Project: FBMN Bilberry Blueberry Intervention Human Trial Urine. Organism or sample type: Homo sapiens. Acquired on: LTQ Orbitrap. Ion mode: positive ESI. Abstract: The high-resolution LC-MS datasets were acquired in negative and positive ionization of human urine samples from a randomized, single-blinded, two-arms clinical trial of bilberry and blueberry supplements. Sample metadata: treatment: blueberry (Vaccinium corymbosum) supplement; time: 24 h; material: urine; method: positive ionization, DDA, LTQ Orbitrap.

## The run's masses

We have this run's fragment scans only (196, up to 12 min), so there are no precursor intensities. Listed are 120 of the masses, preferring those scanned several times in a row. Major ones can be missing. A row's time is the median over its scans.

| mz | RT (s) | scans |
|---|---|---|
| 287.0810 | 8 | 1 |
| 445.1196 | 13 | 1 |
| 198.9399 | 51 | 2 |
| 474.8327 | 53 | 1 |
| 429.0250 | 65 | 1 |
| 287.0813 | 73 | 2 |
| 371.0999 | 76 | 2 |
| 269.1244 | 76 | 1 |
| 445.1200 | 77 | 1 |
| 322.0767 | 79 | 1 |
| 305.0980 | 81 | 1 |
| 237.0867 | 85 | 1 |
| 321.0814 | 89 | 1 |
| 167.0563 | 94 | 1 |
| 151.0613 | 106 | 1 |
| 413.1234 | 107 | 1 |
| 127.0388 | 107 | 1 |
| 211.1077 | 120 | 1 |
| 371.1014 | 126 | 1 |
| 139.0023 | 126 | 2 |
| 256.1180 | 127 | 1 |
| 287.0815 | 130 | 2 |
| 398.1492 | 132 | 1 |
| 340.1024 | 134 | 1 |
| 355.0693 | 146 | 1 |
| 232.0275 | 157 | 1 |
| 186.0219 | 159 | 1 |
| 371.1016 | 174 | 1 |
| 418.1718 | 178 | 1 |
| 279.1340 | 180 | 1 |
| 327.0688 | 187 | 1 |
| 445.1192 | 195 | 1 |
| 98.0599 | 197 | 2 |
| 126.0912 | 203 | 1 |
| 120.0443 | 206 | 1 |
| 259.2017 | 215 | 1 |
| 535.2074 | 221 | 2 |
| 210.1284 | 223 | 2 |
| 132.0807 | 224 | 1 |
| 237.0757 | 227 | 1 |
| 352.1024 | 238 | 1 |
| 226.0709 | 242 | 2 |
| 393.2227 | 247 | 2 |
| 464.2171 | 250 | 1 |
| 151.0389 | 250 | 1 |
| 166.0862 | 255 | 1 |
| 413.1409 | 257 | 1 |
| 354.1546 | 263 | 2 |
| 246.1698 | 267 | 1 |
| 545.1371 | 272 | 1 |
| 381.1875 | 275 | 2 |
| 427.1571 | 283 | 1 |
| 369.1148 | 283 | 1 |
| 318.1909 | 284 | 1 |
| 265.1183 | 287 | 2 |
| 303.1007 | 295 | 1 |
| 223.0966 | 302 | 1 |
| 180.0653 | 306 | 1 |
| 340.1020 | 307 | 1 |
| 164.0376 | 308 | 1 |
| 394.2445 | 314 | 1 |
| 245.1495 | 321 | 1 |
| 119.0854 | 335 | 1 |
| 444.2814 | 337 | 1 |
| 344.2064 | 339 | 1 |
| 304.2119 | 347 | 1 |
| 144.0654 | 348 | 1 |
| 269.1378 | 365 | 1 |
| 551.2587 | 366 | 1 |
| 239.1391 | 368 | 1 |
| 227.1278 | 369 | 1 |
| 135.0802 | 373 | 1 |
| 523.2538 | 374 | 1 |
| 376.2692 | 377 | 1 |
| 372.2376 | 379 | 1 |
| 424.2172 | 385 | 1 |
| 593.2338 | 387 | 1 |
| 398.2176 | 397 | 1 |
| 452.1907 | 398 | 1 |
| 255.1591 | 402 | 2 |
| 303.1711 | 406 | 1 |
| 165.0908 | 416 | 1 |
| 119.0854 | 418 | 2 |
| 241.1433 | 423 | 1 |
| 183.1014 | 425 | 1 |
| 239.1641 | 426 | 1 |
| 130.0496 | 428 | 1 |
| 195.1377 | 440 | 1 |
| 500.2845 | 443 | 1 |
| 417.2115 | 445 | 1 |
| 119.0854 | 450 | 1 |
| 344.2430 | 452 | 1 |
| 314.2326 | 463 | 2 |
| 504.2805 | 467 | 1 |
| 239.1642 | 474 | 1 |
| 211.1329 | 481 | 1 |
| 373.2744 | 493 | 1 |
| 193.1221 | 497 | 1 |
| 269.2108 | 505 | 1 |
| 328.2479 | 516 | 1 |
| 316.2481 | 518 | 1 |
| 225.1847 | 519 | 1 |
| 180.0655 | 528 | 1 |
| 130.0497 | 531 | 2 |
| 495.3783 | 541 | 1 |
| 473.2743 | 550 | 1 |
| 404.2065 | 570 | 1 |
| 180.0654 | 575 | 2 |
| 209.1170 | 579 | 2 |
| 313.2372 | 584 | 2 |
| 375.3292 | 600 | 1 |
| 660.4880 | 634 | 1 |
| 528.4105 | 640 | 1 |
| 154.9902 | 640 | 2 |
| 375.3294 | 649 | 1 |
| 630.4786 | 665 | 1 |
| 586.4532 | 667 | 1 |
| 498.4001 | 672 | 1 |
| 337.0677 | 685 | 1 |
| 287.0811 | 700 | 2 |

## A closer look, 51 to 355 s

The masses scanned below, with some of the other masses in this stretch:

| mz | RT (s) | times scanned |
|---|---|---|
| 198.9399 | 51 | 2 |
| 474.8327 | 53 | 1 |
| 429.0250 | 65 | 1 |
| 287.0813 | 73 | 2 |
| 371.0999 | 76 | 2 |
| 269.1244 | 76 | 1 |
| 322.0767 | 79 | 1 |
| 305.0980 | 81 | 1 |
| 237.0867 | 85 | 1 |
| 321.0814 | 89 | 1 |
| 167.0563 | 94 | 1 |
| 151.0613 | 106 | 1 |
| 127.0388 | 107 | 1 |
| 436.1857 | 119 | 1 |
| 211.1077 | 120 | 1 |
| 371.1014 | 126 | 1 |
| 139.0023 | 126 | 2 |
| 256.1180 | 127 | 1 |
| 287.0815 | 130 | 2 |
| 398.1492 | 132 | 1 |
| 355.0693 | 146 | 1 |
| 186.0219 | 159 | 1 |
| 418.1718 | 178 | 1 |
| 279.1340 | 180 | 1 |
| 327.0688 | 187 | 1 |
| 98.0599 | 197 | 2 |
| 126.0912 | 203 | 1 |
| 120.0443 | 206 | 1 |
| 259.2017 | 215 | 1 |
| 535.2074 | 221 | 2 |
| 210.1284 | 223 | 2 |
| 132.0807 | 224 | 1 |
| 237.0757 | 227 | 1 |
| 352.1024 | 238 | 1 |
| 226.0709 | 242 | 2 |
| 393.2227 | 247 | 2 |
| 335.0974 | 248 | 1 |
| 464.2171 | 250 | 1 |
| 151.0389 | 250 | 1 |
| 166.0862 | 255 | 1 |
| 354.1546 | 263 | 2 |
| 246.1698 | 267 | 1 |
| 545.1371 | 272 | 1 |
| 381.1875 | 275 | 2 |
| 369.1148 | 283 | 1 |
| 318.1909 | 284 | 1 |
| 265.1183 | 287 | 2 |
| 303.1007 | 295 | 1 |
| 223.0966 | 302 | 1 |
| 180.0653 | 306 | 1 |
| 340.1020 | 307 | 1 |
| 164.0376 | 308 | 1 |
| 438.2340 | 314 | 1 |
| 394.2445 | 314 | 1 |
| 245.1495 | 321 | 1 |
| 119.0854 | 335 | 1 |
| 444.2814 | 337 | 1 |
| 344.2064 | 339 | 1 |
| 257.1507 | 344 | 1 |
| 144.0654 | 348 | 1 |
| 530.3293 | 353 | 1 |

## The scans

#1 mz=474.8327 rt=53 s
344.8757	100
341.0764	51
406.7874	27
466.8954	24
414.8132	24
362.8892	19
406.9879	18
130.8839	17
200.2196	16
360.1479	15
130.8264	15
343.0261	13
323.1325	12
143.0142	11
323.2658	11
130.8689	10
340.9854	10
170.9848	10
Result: Reads as inorganic or metal-containing ion. This scan alone may not settle the call.

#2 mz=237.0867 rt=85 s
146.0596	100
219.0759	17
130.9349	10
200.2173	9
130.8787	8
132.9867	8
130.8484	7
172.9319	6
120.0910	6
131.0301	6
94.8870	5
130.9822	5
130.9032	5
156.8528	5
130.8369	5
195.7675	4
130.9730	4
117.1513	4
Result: Ion formula C11H13N2O4+; adduct and structure open.
Possible structures for C11H12N2O4 [M+H]+ (probability):
- 0.09 Formylkynurenine, NC(CC(=O)c1ccccc1NC=O)C(=O)O
- 0.04 3-(3-hydroxy-2-oxo-2,3-dihydro-1H-indol-3-yl)-alanine, NC(CC1(O)C(=O)Nc2ccccc21)C(=O)O
- 0.87 other
Assigned peaks:
- 146.0596 C9H8NO+ loss of C2H5NO3
- 219.0759 C11H11N2O3+ loss of H2O

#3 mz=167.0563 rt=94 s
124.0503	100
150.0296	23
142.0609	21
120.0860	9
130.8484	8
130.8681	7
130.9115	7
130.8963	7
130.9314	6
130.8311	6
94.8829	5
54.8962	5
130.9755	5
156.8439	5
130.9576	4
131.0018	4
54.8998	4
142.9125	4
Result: C6H7N4O2+; most likely C6H6N4O2 as [M+H]+. No structure assigned.
Possible structures for C6H6N4O2 [M+H]+ (probability):
- 0.24 9-Methylxanthine, Cn1cnc2c(=O)[nH]c(=O)[nH]c21
- 0.04 O=c1[nH]c(=O)c2c([nH]1)=NCCN=2 (in silico)
- 0.04 3-Methylxanthine, Cn1c(=O)[nH]c(=O)c2[nH]cnc21
- 0.68 other
Assigned peaks:
- 124.0503 C5H6N3O+ loss of HNCO
- 150.0296 C6H4N3O2+ loss of NH3

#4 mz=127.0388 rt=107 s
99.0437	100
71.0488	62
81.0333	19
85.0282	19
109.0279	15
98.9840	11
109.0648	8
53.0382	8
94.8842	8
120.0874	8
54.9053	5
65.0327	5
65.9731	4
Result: Ion formula C6H7O3+; adduct and structure open.
Assigned peaks:
- 53.0382 C4H5+ loss of C2H2O3
- 71.0488 C4H7O+ loss of C2O2
- 81.0333 C5H5O+ loss of CH2O2
- 85.0282 C4H5O2+ loss of C2H2O
- 99.0437 C5H7O2+ loss of CO
- 109.0279 C6H5O2+ loss of H2O

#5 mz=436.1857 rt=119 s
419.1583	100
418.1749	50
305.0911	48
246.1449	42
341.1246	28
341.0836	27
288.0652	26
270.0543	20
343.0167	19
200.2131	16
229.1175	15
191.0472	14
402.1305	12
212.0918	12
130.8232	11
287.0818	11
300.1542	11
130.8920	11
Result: C16H30N5O7S+; most likely C16H29N5O7S as [M+H]+. No structure assigned. Likely class: Polypeptides.
Possible structures for C16H29N5O7S [M+H]+ (probability):
- 0.06 CC(C)CC(NC(=O)C(CC(N)=O)NC(=O)C(CO)NC(=O)C(N)CS)C(=O)O (in silico)
- 0.04 CCC(C)C(NC(=O)C(CC(N)=O)NC(=O)C(CO)NC(=O)C(N)CS)C(=O)O (in silico)
- 0.90 other
Assigned peaks:
- 229.1175 C10H17N2O4+
- 246.1449 C10H20N3O4+
- 270.0543 C12H14O5S+•
- 300.1542 C13H22N3O5+
- 305.0911 C10H17N4O5S+
- 418.1749 C16H28N5O6S+ loss of H2O
- 419.1583 C16H27N4O7S+ loss of NH3

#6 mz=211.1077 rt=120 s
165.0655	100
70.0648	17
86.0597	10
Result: C10H15N2O3+; most likely C10H14N2O3 as [M+H]+. No structure assigned.
Possible structures for C10H14N2O3 [M+H]+ (probability):
- 0.37 Cyclic-Pro-hyp, O=C1C2CC(O)CN2C(=O)C2CCCN12
- 0.05 C=CCC1C(=O)N2CCCC2C(=O)N1O
- 0.58 other
Assigned peaks:
- 70.0648 C4H8N+
- 86.0597 C4H8NO+
- 165.0655 C8H9N2O2+ loss of C2H6O

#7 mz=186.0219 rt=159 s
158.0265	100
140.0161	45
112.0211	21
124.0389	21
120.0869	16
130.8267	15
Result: Ion formula C7H8NO3S+; adduct and structure open.
Assigned peaks:
- 112.0211 C5H6NS+ loss of C2H2O3
- 124.0389 C6H6NO2+ loss of CH2OS
- 140.0161 C6H6NOS+ loss of CH2O2
- 158.0265 C6H8NO2S+ loss of CO

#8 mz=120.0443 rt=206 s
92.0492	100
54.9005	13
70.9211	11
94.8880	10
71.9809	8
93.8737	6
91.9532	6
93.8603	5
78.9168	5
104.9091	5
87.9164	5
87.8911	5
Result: C7H6NO+; most likely C7H5NO as [M+H]+. No structure assigned.
Possible structures for C7H5NO [M+H]+ (probability):
- 0.17 2-Hydroxybenzonitrile, N#Cc1ccccc1O
- 0.10 Anthranil, c1ccc2nocc2c1
- 0.05 4-Hydroxybenzonitrile, N#Cc1ccc(O)cc1
- 0.68 other
Assigned peaks:
- 92.0492 C6H6N+ loss of CO

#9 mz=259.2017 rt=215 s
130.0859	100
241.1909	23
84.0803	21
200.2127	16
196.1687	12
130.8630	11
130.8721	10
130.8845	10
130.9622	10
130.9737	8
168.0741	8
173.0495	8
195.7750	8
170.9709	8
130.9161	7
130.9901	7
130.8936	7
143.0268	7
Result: C13H27N2O3+; most likely C13H26N2O3 as [M+H]+. No structure assigned. Likely class: Carboxylic acids and derivatives.
Assigned peaks:
- 84.0803 C5H10N+
- 130.0859 C6H12NO2+
- 196.1687 C12H22NO+ loss of CH5NO2
- 241.1909 C13H25N2O2+ loss of H2O

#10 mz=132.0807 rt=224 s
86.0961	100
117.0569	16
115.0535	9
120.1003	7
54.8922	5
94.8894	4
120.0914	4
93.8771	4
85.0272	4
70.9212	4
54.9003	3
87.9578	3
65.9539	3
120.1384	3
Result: Ion formula C9H10N+; adduct and structure open. Some main peaks are unassigned, so the spectrum may be mixed.

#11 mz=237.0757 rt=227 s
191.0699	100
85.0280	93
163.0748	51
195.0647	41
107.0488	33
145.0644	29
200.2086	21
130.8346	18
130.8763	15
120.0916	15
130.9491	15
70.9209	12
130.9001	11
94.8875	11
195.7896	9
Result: C12H13O5+; most likely C12H12O5 as [M+H]+. No structure assigned.
Possible structures for C12H12O5 [M+H]+ (probability):
- 0.27 Radicinin, CC=Cc1cc2c(c(=O)o1)C(=O)C(O)C(C)O2
- 0.05 BSM3, CC1(O)CC(=O)c2c(CC(=O)O)cccc2O1
- 0.68 other
Assigned peaks:
- 85.0280 C4H5O2+
- 107.0488 C7H7O+
- 145.0644 C10H9O+ loss of C2H4O4
- 163.0748 C10H11O2+ loss of C2H2O3
- 191.0699 C11H11O3+ loss of CH2O2
- 195.0647 C10H11O4+ loss of C2H2O

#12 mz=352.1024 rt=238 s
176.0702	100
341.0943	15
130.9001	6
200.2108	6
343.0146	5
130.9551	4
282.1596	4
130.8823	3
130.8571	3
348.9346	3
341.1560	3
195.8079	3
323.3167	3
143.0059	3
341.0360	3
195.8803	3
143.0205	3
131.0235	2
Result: Precursor loses C6H8O6 to 176.0702. Candidate ion formulas, none certain: C16H18NO8+ 0.12.

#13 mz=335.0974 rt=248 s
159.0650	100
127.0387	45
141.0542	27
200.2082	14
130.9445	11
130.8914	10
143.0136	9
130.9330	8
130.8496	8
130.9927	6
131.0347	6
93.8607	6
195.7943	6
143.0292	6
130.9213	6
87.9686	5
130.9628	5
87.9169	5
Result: Ion formula probably C13H19O10+.
Assigned peaks:
- 127.0387 C6H7O3+
- 141.0542 C7H9O3+
- 159.0650 C7H11O4+

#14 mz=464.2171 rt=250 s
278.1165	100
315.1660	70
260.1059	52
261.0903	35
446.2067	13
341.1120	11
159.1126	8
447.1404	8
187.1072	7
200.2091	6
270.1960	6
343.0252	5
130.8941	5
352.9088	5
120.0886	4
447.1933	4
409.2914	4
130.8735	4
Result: C18H34N5O7S+; most likely C18H33N5O7S as [M+H]+. No structure assigned.
Assigned peaks:
- 159.1126 C7H15N2O2+
- 187.1072 C8H15N2O3+
- 260.1059 C10H18N3O3S+
- 261.0903 C10H17N2O4S+
- 270.1960 C17H24N3+
- 278.1165 C10H20N3O4S+
- 315.1660 C13H23N4O5+
- 341.1120 C10H21N4O7S+
- 446.2067 C18H32N5O6S+ loss of H2O

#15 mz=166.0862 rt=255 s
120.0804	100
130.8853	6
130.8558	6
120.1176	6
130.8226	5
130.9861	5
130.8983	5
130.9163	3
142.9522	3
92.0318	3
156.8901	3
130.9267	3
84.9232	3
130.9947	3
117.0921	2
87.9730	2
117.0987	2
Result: C9H12NO2+; most likely C9H11NO2 as [M+H]+. No structure assigned.
Possible structures for C9H11NO2 [M+H]+ (probability):
- 0.11 Phenylalanine, NC(Cc1ccccc1)C(=O)O
- 0.89 other
Assigned peaks:
- 120.0804 C8H10N+ loss of CH2O2

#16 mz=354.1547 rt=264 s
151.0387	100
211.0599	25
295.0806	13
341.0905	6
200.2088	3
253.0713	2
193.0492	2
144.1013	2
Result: Ion formula C17H24NO7+; adduct and structure open.
Assigned peaks:
- 151.0387 C8H7O3+
- 211.0599 C10H11O5+
- 295.0806 C14H15O7+ loss of C3H9N

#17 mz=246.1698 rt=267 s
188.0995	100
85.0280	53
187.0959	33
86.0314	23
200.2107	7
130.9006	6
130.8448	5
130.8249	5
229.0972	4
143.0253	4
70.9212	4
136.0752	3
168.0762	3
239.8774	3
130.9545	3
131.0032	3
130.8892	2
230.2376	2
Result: Ion formula C12H24NO4+; adduct and structure open. Some main peaks are unassigned, so the spectrum may be mixed.

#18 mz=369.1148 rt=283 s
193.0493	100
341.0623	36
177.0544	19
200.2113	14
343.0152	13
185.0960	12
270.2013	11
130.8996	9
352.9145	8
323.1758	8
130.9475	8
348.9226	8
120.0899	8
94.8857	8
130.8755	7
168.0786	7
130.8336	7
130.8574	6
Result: Ion formula probably C15H22NaO9+.
Assigned peaks:
- 177.0544 C10H9O3+
- 185.0960 C13H13O+
- 193.0493 C10H9O4+

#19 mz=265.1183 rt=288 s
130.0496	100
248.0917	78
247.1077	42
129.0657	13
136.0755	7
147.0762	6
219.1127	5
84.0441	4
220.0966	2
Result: [M+H]+ of Phenylacetylglutamine (C13H16N2O4); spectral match. NC(=O)CCC(NC(=O)Cc1ccccc1)C(=O)O.
Assigned peaks:
- 84.0441 C4H6NO+
- 129.0657 C5H9N2O2+
- 130.0496 C5H8NO3+ (*C(CCC(N)=O)C(=O)O)
- 136.0755 C8H10NO+ (*NC(=O)Cc1ccccc1)
- 147.0762 C5H11N2O3+ (*NC(CCC(N)=O)C(=O)O)
- 247.1077 C13H15N2O3+ loss of H2O
- 248.0917 C13H14NO4+ loss of NH3

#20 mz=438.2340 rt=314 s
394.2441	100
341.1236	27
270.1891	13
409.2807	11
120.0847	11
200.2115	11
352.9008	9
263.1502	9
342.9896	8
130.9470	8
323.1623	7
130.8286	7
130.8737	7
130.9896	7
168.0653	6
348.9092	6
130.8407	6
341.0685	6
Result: Precursor loses CO2 to 394.2441.

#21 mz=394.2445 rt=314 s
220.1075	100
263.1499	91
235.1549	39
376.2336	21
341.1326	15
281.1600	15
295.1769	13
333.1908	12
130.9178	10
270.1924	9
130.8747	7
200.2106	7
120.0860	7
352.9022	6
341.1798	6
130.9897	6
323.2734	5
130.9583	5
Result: C19H32N5O4+; most likely C19H31N5O4 as [M+H]+. No structure assigned.
Assigned peaks:
- 220.1075 C11H14N3O2+
- 235.1549 C12H19N4O+
- 263.1499 C13H19N4O2+
- 270.1924 C12H24N5O2+
- 281.1600 C13H21N4O3+
- 295.1769 C16H25NO4+•
- 333.1908 C17H25N4O3+ loss of C2H7NO
- 376.2336 C19H30N5O3+ loss of H2O

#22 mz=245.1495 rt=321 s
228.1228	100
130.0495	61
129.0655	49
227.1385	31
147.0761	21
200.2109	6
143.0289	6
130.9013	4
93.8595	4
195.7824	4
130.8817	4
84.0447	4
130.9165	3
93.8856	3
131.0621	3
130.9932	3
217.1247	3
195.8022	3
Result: C11H21N2O4+; most likely C11H20N2O4 as [M+H]+. No structure assigned.
Possible structures for C11H20N2O4 [M+H]+ (probability):
- 0.08 isocaproylglutamine, CC(C)CCC(=O)NC(CCC(N)=O)C(=O)O
- 0.07 hexanoylglutamine, CCCCCC(=O)NC(CCC(N)=O)C(=O)O
- 0.85 other
Assigned peaks:
- 129.0655 C5H9N2O2+
- 130.0495 C5H8NO3+
- 147.0761 C5H11N2O3+ loss of C6H10O
- 227.1385 C11H19N2O3+ loss of H2O
- 228.1228 C11H18NO4+ loss of NH3

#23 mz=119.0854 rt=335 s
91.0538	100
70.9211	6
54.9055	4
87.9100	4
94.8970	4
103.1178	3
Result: Ion formula C9H11+; adduct and structure open.
Assigned peaks:
- 91.0538 C7H7+ loss of C2H4

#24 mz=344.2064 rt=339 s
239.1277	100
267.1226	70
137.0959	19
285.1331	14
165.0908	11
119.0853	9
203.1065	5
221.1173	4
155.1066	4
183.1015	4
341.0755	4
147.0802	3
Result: Ion formula C17H30NO6+; adduct and structure open.
Assigned peaks:
- 119.0853 C9H11+
- 137.0959 C9H13O+
- 165.0908 C10H13O2+
- 239.1277 C13H19O4+
- 267.1226 C14H19O5+
- 285.1331 C14H21O6+ loss of C3H9N

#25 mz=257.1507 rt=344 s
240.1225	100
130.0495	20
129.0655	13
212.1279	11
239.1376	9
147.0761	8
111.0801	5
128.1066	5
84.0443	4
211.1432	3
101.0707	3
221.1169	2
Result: C12H21N2O4+; most likely C12H20N2O4 as [M+H]+. No structure assigned.
Assigned peaks:
- 111.0801 C7H11O+
- 128.1066 C7H14NO+
- 129.0655 C5H9N2O2+
- 130.0495 C5H8NO3+
- 147.0761 C5H11N2O3+
- 212.1279 C11H18NO3+ loss of CH3NO
- 239.1376 C12H19N2O3+ loss of H2O
- 240.1225 C12H18NO4+ loss of NH3

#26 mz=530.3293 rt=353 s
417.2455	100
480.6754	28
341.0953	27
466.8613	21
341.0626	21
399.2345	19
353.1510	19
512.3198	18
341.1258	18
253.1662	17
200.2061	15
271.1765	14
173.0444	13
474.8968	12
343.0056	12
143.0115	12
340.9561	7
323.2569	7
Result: Candidate ion formulas, none certain: C31H48NO4S+ 0.28.

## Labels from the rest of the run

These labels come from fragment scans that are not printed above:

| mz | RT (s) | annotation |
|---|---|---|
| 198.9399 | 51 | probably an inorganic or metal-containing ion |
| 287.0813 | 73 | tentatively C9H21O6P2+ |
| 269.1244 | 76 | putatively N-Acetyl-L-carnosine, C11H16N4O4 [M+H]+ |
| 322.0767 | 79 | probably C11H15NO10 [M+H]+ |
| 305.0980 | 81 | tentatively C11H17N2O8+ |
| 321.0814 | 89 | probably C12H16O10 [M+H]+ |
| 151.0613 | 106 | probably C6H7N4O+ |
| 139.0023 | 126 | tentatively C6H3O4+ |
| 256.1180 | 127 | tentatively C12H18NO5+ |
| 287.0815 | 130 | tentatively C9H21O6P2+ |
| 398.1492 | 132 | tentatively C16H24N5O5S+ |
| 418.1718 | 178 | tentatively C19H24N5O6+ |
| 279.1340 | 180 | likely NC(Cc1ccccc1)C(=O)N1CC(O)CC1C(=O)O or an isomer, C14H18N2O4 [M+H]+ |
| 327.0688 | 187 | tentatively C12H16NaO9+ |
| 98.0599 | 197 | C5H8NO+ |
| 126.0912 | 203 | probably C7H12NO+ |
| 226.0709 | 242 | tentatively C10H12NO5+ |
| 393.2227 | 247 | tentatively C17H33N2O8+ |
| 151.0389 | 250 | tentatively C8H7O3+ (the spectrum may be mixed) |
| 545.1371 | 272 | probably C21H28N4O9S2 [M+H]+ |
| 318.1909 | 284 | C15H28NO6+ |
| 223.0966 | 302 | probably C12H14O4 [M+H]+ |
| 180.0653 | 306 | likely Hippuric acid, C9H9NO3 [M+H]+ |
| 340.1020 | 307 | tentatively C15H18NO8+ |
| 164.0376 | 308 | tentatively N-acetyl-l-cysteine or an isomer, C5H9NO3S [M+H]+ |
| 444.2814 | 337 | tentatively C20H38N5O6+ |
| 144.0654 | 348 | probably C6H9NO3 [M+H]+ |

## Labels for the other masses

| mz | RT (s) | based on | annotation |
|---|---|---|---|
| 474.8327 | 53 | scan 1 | probably an inorganic or metal-containing ion |
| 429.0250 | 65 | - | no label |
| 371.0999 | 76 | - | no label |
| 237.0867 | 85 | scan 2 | C11H13N2O4+ |
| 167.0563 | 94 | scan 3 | probably C6H6N4O2 [M+H]+ |
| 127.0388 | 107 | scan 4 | C6H7O3+ |
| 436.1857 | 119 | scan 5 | probably C16H29N5O7S [M+H]+ |
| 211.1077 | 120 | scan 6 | probably C10H14N2O3 [M+H]+ |
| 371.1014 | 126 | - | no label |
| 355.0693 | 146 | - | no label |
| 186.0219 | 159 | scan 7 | C7H8NO3S+ |
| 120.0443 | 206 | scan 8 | probably C7H5NO [M+H]+ |
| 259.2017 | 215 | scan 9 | probably C13H26N2O3 [M+H]+ |
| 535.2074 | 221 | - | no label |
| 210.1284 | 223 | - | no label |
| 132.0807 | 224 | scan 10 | probably C9H10N+ (the spectrum may be mixed) |
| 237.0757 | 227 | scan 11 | probably C12H12O5 [M+H]+ |
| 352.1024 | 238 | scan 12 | no label |
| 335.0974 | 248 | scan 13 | tentatively C13H19O10+ |
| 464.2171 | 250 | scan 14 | probably C18H33N5O7S [M+H]+ |
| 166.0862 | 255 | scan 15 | probably C9H11NO2 [M+H]+ |
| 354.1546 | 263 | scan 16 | C17H24NO7+ |
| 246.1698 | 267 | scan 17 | probably C12H24NO4+ (the spectrum may be mixed) |
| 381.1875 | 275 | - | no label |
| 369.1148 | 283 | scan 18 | tentatively C15H22NaO9+ |
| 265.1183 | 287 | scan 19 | putatively Phenylacetylglutamine, C13H16N2O4 [M+H]+ |
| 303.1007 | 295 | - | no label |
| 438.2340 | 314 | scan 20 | no label |
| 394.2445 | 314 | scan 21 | probably C19H31N5O4 [M+H]+ |
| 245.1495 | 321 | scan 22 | probably C11H20N2O4 [M+H]+ |
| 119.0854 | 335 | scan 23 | C9H11+ |
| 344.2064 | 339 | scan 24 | C17H30NO6+ |
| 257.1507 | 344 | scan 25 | probably C12H20N2O4 [M+H]+ |
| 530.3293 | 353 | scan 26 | no label |